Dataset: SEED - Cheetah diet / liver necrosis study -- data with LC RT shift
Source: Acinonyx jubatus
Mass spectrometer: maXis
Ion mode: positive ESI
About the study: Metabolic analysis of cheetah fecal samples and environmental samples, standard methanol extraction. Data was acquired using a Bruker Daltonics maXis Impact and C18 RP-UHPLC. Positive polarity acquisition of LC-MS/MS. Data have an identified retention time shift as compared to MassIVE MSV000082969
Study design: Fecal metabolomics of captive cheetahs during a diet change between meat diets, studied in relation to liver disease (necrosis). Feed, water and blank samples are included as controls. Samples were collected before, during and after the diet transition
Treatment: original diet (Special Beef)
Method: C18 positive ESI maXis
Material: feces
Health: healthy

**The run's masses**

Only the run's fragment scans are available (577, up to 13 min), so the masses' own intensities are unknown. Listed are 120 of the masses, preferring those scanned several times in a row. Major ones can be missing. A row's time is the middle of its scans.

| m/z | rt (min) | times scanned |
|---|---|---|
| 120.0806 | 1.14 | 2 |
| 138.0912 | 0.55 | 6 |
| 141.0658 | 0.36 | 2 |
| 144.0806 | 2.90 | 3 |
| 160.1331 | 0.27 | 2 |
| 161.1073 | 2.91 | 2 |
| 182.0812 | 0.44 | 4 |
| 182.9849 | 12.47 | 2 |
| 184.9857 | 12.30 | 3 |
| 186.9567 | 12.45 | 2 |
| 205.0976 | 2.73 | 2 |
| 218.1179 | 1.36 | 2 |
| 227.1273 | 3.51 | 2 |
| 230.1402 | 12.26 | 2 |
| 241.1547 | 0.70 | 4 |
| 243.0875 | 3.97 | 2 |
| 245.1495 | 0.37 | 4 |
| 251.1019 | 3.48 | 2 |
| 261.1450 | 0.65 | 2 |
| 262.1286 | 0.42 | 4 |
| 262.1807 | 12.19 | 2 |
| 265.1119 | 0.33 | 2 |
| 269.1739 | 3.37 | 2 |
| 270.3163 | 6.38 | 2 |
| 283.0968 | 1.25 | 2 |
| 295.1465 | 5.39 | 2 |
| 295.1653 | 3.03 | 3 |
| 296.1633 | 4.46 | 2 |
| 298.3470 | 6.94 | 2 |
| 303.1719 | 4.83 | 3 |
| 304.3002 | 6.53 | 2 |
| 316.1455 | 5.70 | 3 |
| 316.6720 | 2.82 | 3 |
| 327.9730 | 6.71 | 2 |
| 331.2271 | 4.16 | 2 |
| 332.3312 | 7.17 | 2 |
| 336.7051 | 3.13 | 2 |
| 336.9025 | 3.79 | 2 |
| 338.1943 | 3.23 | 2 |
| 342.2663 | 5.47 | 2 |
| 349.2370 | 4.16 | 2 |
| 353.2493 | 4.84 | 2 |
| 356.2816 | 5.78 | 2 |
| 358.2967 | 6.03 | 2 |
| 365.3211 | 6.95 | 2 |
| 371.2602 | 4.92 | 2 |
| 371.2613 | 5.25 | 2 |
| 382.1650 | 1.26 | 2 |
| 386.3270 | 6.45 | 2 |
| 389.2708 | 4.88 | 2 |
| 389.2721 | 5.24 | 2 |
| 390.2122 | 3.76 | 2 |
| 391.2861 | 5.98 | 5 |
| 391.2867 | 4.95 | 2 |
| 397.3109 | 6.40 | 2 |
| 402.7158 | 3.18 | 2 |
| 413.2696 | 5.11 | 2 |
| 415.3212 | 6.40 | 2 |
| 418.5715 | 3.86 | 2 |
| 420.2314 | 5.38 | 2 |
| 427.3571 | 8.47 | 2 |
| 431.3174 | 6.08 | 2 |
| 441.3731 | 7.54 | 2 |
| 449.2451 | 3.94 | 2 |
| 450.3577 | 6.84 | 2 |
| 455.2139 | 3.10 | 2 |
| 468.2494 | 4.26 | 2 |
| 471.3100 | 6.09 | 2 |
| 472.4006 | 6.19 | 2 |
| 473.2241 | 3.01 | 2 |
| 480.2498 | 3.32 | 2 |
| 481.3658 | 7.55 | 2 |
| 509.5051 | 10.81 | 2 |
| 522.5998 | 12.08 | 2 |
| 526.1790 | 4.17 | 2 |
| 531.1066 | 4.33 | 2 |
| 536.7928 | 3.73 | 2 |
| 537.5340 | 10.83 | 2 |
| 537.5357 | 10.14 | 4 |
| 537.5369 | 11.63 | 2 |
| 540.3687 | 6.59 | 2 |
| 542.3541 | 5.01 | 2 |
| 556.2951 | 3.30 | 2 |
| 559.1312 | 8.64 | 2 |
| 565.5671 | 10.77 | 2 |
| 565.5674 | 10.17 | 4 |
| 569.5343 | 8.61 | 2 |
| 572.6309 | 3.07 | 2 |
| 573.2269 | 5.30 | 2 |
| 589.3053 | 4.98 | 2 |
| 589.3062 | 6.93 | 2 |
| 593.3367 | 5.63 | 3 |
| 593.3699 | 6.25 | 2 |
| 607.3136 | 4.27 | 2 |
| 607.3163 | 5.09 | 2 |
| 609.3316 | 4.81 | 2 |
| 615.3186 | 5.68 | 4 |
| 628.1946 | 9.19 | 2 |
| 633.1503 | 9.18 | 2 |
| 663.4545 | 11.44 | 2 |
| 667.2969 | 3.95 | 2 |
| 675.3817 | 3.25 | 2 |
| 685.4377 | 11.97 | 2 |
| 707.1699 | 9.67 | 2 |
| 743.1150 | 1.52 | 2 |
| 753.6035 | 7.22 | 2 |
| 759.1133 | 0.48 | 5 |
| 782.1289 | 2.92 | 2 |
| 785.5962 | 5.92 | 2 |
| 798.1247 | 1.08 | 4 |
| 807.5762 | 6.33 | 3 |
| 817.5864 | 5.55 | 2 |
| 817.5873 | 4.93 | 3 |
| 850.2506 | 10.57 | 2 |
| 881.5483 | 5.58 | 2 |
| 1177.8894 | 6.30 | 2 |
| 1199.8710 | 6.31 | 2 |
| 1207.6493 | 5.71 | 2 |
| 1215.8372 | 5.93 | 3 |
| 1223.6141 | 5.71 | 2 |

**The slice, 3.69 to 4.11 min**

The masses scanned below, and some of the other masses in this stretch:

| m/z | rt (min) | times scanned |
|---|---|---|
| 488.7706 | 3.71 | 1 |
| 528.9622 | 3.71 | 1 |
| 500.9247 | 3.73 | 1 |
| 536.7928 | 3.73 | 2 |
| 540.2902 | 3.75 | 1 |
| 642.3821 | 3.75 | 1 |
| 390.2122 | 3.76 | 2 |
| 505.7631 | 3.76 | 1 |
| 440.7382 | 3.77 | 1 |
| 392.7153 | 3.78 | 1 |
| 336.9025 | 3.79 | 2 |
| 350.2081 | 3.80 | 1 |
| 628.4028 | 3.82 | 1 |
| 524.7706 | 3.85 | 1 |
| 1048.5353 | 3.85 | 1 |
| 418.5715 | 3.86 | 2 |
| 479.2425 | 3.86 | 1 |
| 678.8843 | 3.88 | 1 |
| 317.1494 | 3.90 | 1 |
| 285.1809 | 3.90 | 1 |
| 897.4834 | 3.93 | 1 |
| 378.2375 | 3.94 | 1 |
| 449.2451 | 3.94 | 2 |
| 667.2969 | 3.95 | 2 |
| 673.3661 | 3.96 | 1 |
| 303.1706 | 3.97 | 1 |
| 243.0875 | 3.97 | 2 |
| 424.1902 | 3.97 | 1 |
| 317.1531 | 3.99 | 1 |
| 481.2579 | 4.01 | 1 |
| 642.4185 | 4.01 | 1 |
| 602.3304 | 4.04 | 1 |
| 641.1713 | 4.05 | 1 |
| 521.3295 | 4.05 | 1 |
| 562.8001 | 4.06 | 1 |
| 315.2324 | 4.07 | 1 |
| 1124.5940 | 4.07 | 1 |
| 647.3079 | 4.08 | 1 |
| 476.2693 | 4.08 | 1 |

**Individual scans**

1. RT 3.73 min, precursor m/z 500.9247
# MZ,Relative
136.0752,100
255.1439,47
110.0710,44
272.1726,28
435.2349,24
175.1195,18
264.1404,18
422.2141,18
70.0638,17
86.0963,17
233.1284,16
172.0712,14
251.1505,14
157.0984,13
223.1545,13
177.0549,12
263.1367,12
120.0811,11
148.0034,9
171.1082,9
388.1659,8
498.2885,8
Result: Small ions: 120.0811 C8H10N+, 86.0963 C5H12N+, 70.0638 C4H8N+.

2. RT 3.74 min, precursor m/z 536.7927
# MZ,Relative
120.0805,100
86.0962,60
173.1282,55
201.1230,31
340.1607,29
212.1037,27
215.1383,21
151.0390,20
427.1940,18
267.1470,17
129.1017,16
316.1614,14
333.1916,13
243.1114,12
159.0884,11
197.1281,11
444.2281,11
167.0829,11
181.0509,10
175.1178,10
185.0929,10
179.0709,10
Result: Small ions: 86.0962 C5H12N+.

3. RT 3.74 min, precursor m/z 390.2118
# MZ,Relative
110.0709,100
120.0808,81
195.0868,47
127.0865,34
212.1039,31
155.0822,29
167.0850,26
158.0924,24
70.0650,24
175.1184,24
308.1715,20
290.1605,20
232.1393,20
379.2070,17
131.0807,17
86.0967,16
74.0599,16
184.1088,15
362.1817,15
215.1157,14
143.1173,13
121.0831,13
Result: Mass differences fit C2H4 to 362.1817. Small ions: 131.0807 C5H11N2O2+, 86.0967 C5H12N+, 74.0599 C3H8NO+, 70.0650 C4H8N+.

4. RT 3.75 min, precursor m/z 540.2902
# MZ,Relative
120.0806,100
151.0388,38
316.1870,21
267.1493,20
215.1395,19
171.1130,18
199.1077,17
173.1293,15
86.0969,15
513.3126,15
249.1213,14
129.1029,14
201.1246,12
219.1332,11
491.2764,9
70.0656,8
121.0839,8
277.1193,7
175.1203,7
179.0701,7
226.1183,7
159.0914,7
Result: Small ions: 86.0969 C5H12N+, 70.0656 C4H8N+.

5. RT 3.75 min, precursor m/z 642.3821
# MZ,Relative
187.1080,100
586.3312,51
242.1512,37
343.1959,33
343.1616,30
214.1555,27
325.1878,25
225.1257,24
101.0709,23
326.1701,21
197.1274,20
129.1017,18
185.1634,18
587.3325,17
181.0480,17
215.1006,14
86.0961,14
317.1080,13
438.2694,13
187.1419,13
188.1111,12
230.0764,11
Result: Ion C29H52N7O9+, likely [M+H]+ of C29H51N7O9; structure open. A better scan would help confirm this.
Annotated peaks:
343.1616 = C14H23N4O6+
242.1512 = C11H20N3O3+
215.1006 = C4H15N4O6+
214.1555 = C10H20N3O2+
187.1080 = C8H15N2O3+
129.1017 = C6H13N2O+
101.0709 = C4H9N2O+
86.0961 = C5H12N+

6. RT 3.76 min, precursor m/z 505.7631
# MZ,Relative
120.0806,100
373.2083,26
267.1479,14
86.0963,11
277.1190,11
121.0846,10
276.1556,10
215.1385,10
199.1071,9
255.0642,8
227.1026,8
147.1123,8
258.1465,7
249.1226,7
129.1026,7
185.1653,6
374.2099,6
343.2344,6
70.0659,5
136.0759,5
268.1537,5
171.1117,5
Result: Small ions: 86.0963 C5H12N+, 70.0659 C4H8N+.

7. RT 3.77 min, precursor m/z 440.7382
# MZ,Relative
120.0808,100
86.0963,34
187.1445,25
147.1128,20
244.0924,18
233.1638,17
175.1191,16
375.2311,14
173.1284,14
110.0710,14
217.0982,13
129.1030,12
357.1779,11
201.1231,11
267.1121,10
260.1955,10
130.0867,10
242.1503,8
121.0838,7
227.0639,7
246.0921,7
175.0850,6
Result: Small ions: 86.0963 C5H12N+.

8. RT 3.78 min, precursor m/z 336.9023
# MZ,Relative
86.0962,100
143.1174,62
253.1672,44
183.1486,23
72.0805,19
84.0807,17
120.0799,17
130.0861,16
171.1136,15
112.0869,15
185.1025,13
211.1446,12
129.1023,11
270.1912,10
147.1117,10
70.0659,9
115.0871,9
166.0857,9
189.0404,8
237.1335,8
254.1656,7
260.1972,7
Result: Small ions: 115.0871 C5H11N2O+, 86.0962 C5H12N+, 84.0807 C5H10N+, 72.0805 C4H10N+, 70.0659 C4H8N+.

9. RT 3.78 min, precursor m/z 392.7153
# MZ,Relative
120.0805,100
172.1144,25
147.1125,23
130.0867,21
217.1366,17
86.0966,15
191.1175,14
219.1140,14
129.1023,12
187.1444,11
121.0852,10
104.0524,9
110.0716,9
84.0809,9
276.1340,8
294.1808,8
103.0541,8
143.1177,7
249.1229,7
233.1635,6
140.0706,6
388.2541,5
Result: Small ions: 86.0966 C5H12N+, 84.0809 C5H10N+.

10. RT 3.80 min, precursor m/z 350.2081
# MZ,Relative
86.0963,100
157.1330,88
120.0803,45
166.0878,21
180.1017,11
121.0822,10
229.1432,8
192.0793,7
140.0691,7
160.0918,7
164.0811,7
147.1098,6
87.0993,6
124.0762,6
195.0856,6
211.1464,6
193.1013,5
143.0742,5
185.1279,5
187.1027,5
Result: [M+H]+ of C18H27N3O4; a weak lead is Ile-Ala-Phe, CCC(C)C(N)C(=O)NC(C)C(=O)NC(Cc1ccccc1)C(=O)O or something close to it. Likely class: Polypeptides.
Annotated peaks:
229.1432 = C12H21O4+ (loss of C6H7N3)
211.1464 = C16H19+ (loss of C2H9N3O4)
193.1013 = C15H13+
192.0793 = C14H10N+
185.1279 = C9H17N2O2+ (loss of C9H11NO2)
180.1017 = C10H14NO2+ (loss of C8H14N2O2)
166.0878 = C9H12NO2+ (loss of C9H16N2O2)
164.0811 = C8H10N3O+ (loss of C10H18O3)
157.1330 = C8H17N2O+ (loss of C10H11NO3)
140.0691 = C7H10NO2+
124.0762 = C7H10NO+
120.0803 = C8H10N+
86.0963 = C5H12N+

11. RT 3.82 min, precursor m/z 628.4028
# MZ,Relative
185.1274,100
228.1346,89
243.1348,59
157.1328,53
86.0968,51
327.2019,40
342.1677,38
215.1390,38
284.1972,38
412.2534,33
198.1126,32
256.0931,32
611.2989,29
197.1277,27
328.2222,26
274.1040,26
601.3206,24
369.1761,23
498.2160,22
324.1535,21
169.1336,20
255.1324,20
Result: Ion C29H54N7O8+, likely [M+H]+ of C29H53N7O8; structure open. A better scan would help confirm this.
Annotated peaks:
284.1972 = C14H26N3O3+
228.1346 = C10H18N3O3+
215.1390 = C10H19N2O3+
198.1126 = C10H16NO3+
197.1277 = C10H17N2O2+
169.1336 = C9H17N2O+
157.1328 = C8H17N2O+
86.0968 = C5H12N+

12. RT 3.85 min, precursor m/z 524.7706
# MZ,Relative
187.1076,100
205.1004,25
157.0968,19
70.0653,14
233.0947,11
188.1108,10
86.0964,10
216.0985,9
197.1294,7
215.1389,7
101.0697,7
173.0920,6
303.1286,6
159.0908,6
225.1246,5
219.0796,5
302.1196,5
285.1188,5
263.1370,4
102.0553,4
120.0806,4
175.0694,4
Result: Small ions: 101.0697 C4H9N2O+, 86.0964 C5H12N+, 70.0653 C4H8N+.

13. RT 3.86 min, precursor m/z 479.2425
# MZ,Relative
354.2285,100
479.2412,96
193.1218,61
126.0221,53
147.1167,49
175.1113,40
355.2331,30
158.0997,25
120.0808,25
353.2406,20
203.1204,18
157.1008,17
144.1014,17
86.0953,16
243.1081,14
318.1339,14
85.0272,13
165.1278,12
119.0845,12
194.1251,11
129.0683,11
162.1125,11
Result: Small ions: 86.0953 C5H12N+.

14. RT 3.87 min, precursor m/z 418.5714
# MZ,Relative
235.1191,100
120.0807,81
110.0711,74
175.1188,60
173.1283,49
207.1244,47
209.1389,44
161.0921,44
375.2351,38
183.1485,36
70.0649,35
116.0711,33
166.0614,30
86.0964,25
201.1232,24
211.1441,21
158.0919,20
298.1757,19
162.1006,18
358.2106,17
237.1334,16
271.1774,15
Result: Small ions: 116.0711 C5H10NO2+, 86.0964 C5H12N+, 70.0649 C4H8N+.

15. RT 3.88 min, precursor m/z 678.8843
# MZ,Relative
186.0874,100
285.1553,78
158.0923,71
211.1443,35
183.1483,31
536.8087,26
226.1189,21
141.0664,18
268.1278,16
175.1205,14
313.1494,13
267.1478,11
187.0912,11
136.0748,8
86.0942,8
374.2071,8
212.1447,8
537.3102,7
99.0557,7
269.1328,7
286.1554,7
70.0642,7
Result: Small ions: 99.0557 C4H7N2O+, 70.0642 C4H8N+.

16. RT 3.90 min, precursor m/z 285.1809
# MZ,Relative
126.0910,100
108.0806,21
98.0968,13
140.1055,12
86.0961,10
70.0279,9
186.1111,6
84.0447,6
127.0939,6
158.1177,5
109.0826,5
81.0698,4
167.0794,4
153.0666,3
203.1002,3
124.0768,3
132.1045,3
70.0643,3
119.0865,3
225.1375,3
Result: Ion C14H25N2O4+, likely [M+H]+ of C14H24N2O4; structure open.
Annotated peaks:
186.1111 = C9H16NO3+ (loss of C5H9NO)
158.1177 = C8H16NO2+ (loss of C6H9NO2)
140.1055 = C8H14NO+ (loss of C6H11NO3)
126.0910 = C7H12NO+ (loss of C7H13NO3)
108.0806 = C7H10N+ (loss of C7H15NO4)
98.0968 = C6H12N+ (loss of C8H13NO4)
86.0961 = C5H12N+ (loss of C9H13NO4)
84.0447 = C4H6NO+
81.0698 = C6H9+
70.0279 = C3H4NO+

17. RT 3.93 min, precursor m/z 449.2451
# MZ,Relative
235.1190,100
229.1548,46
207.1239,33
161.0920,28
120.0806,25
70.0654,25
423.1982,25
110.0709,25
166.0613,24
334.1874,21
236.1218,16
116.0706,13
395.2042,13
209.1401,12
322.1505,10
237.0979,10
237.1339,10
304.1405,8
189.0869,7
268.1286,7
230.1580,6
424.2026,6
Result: Reads as magnesium adduct ion (MgC17H37N4O8+).

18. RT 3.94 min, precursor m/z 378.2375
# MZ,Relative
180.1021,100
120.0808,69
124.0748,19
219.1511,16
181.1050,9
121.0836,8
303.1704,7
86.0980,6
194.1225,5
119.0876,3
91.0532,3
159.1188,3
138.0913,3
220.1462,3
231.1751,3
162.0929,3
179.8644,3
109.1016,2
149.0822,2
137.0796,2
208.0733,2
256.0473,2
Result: Ion C20H32N3O4+, likely [M+H]+ of C20H31N3O4; structure open.
Structure candidates for C20H31N3O4 [M+H]+, most likely first:
Phe-Val-Ile, CCC(C)C(NC(=O)C(NC(=O)C(N)Cc1ccccc1)C(C)C)C(=O)O: 0.08
Phe-Val-Leu, CC(C)CC(NC(=O)C(NC(=O)C(N)Cc1ccccc1)C(C)C)C(=O)O: 0.05
Phe-Ile-Val, CCC(C)C(NC(=O)C(N)Cc1ccccc1)C(=O)NC(C(=O)O)C(C)C: 0.03
none of these: 0.84
Annotated peaks:
303.1704 = C17H23N2O3+ (loss of C3H9NO)
219.1511 = C13H19N2O+ (loss of C7H13NO3)
180.1021 = C10H14NO2+ (loss of C10H18N2O2)
124.0748 = C7H10NO+
120.0808 = C8H10N+
86.0980 = C5H12N+

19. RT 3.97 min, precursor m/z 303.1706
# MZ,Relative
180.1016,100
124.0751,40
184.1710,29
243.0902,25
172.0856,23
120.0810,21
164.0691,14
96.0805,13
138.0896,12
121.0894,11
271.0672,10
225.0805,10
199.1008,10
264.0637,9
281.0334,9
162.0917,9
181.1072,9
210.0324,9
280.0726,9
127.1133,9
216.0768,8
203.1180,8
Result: Composition C17H23N2O3+; not identified further. A better scan would help confirm this.
Annotated peaks:
203.1180 = C12H15N2O+ (loss of C5H8O2)
180.1016 = C10H14NO2+ (loss of C7H9NO)
164.0691 = C9H10NO2+ (loss of C8H13NO)
162.0917 = C10H12NO+ (loss of C7H11NO2)
127.1133 = C8H15O+ (loss of C9H8N2O2)
124.0751 = C7H10NO+ (loss of C10H13NO2)
120.0810 = C8H10N+ (loss of C9H13NO3)
96.0805 = C6H10N+

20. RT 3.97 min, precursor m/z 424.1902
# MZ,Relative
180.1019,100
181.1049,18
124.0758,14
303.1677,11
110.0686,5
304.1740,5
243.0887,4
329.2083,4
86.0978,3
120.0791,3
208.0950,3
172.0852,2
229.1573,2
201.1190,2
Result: Candidate ion formulas, none certain: C20H30N3O5S+ 0.10.

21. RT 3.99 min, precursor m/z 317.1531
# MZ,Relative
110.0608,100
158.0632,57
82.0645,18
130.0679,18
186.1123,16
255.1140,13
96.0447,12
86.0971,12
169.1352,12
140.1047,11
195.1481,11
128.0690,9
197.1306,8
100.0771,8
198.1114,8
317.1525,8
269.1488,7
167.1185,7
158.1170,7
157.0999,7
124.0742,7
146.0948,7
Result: Best ion formula, uncertain: C14H25N2O4S+.
Annotated peaks:
317.1525 = precursor
269.1488 = C13H21N2O4+ (loss of CH4S)
255.1140 = C12H19N2O2S+ (loss of C2H6O2)
198.1114 = C10H16NO3+ (loss of C4H9NOS)
195.1481 = C11H19N2O+ (loss of C3H6O3S)
186.1123 = C9H16NO3+ (loss of C5H9NOS)
169.1352 = C9H17N2O+ (loss of C5H8O3S)
167.1185 = C9H15N2O+ (loss of C5H10O3S)
158.1170 = C8H16NO2+ (loss of C6H9NO2S)
158.0632 = C7H12NOS+ (loss of C7H13NO3)
157.0999 = C12H13+
130.0679 = C6H12NS+ (loss of C8H13NO4)
124.0742 = C7H10NO+ (loss of C7H15NO3S)
110.0608 = C6H8NO+
100.0771 = C5H10NO+
96.0447 = C5H6NO+
86.0971 = C5H12N+
82.0645 = C5H8N+

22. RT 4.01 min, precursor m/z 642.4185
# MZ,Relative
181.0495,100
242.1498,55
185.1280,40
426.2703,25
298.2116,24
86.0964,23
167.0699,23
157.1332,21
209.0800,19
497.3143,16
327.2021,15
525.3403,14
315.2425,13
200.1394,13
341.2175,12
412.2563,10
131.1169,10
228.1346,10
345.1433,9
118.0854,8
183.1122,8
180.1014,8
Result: Ion C30H56N7O8+, likely [M+H]+ of C30H55N7O8; structure open. A better scan would help confirm this.
Annotated peaks:
412.2563 = C19H34N5O5+
315.2425 = C20H31N2O+
242.1498 = C11H20N3O3+
228.1346 = C10H18N3O3+
200.1394 = C9H18N3O2+
185.1280 = C9H17N2O2+
183.1122 = C9H15N2O2+
180.1014 = C10H14NO2+
167.0699 = C9H11O3+
157.1332 = C8H17N2O+
131.1169 = C6H15N2O+
118.0854 = C5H12NO2+
86.0964 = C5H12N+

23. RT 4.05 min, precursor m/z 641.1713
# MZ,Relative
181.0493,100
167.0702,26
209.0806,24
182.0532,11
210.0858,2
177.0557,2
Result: Best ion formula, uncertain: C28H33O17+.
Annotated peaks:
209.0806 = C11H13O4+
181.0493 = C9H9O4+
167.0702 = C9H11O3+

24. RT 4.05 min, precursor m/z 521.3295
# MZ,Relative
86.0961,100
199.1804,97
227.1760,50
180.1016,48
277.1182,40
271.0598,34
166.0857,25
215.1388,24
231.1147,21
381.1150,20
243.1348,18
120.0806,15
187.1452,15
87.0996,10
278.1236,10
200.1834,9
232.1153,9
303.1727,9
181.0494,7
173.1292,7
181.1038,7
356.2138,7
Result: Best ion formula, uncertain: C27H45N4O6+. A better scan would help confirm this.
Annotated peaks:
303.1727 = C17H23N2O3+
277.1182 = C14H17N2O4+
243.1348 = C11H19N2O4+
227.1760 = C12H23N2O2+
215.1388 = C10H19N2O3+
199.1804 = C11H23N2O+
187.1452 = C9H19N2O2+
180.1016 = C10H14NO2+
173.1292 = C8H17N2O2+
166.0857 = C9H12NO2+
120.0806 = C8H10N+
86.0961 = C5H12N+

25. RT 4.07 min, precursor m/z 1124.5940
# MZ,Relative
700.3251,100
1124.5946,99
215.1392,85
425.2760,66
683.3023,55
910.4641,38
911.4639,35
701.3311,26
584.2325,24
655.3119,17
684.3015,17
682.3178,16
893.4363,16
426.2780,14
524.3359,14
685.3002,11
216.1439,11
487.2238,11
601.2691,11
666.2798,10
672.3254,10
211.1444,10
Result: Composition C53H90NO24+; not identified further. This ion alone may not settle the call.
Annotated peaks:
1124.5946 = precursor
911.4639 = C39H75O23+
910.4641 = C42H72NO20+
893.4363 = C42H69O20+
700.3251 = C26H54NO20+
683.3023 = C26H51O20+
682.3178 = C26H52NO19+
666.2798 = C25H48NO19+
655.3119 = C29H51O16+
487.2238 = C34H31O3+
425.2760 = C20H41O9+

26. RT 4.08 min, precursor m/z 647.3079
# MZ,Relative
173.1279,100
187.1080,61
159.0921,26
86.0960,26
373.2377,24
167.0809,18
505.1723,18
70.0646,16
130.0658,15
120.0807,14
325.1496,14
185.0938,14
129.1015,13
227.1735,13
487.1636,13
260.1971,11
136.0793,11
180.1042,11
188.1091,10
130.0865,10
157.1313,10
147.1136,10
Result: Small ions: 130.0658 C9H8N+, 86.0960 C5H12N+, 70.0646 C4H8N+.

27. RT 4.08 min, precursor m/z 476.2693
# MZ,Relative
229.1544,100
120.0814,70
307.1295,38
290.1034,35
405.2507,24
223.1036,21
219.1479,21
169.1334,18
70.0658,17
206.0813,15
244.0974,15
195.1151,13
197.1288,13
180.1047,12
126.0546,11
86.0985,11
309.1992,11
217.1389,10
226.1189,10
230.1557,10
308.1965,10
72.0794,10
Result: Small ions: 120.0814 C8H10N+, 72.0794 C4H10N+, 70.0658 C4H8N+.

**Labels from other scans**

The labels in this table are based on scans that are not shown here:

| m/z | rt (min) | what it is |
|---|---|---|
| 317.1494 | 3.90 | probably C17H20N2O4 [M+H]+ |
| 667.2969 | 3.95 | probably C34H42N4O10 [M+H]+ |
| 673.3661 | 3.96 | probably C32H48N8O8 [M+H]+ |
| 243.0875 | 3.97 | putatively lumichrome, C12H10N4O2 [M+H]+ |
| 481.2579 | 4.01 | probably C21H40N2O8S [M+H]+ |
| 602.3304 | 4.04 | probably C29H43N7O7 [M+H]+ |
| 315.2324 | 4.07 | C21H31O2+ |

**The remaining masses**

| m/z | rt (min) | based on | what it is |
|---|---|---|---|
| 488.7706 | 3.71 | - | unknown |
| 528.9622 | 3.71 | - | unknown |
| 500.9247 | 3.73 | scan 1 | unknown |
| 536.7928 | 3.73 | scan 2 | unknown |
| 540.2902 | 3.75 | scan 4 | unknown |
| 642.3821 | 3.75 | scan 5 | probably C29H51N7O9 [M+H]+ |
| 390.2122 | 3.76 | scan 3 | unknown |
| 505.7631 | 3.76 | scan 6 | unknown |
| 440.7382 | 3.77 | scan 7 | unknown |
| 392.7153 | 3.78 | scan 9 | unknown |
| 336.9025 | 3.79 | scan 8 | unknown |
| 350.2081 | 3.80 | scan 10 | tentatively Ile-Ala-Phe or an isomer, C18H27N3O4 [M+H]+ |
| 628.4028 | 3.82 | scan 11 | probably C29H53N7O8 [M+H]+ |
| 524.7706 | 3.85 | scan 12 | unknown |
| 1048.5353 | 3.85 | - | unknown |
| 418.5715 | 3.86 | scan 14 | unknown |
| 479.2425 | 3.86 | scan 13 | unknown |
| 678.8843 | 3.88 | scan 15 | unknown |
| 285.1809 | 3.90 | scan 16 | probably C14H24N2O4 [M+H]+ |
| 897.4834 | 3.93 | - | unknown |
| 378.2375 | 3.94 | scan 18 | probably C20H31N3O4 [M+H]+ |
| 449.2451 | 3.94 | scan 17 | probably a magnesium adduct ion |
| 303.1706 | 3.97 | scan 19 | probably C17H23N2O3+ |
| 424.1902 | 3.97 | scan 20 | unknown |
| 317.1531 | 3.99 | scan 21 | tentatively C14H25N2O4S+ |
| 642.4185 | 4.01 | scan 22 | probably C30H55N7O8 [M+H]+ |
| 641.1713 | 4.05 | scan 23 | tentatively C28H33O17+ |
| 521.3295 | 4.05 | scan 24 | tentatively C27H45N4O6+ |
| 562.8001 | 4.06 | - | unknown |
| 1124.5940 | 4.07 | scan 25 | probably C53H90NO24+ |
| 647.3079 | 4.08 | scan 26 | unknown |
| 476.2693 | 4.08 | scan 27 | unknown |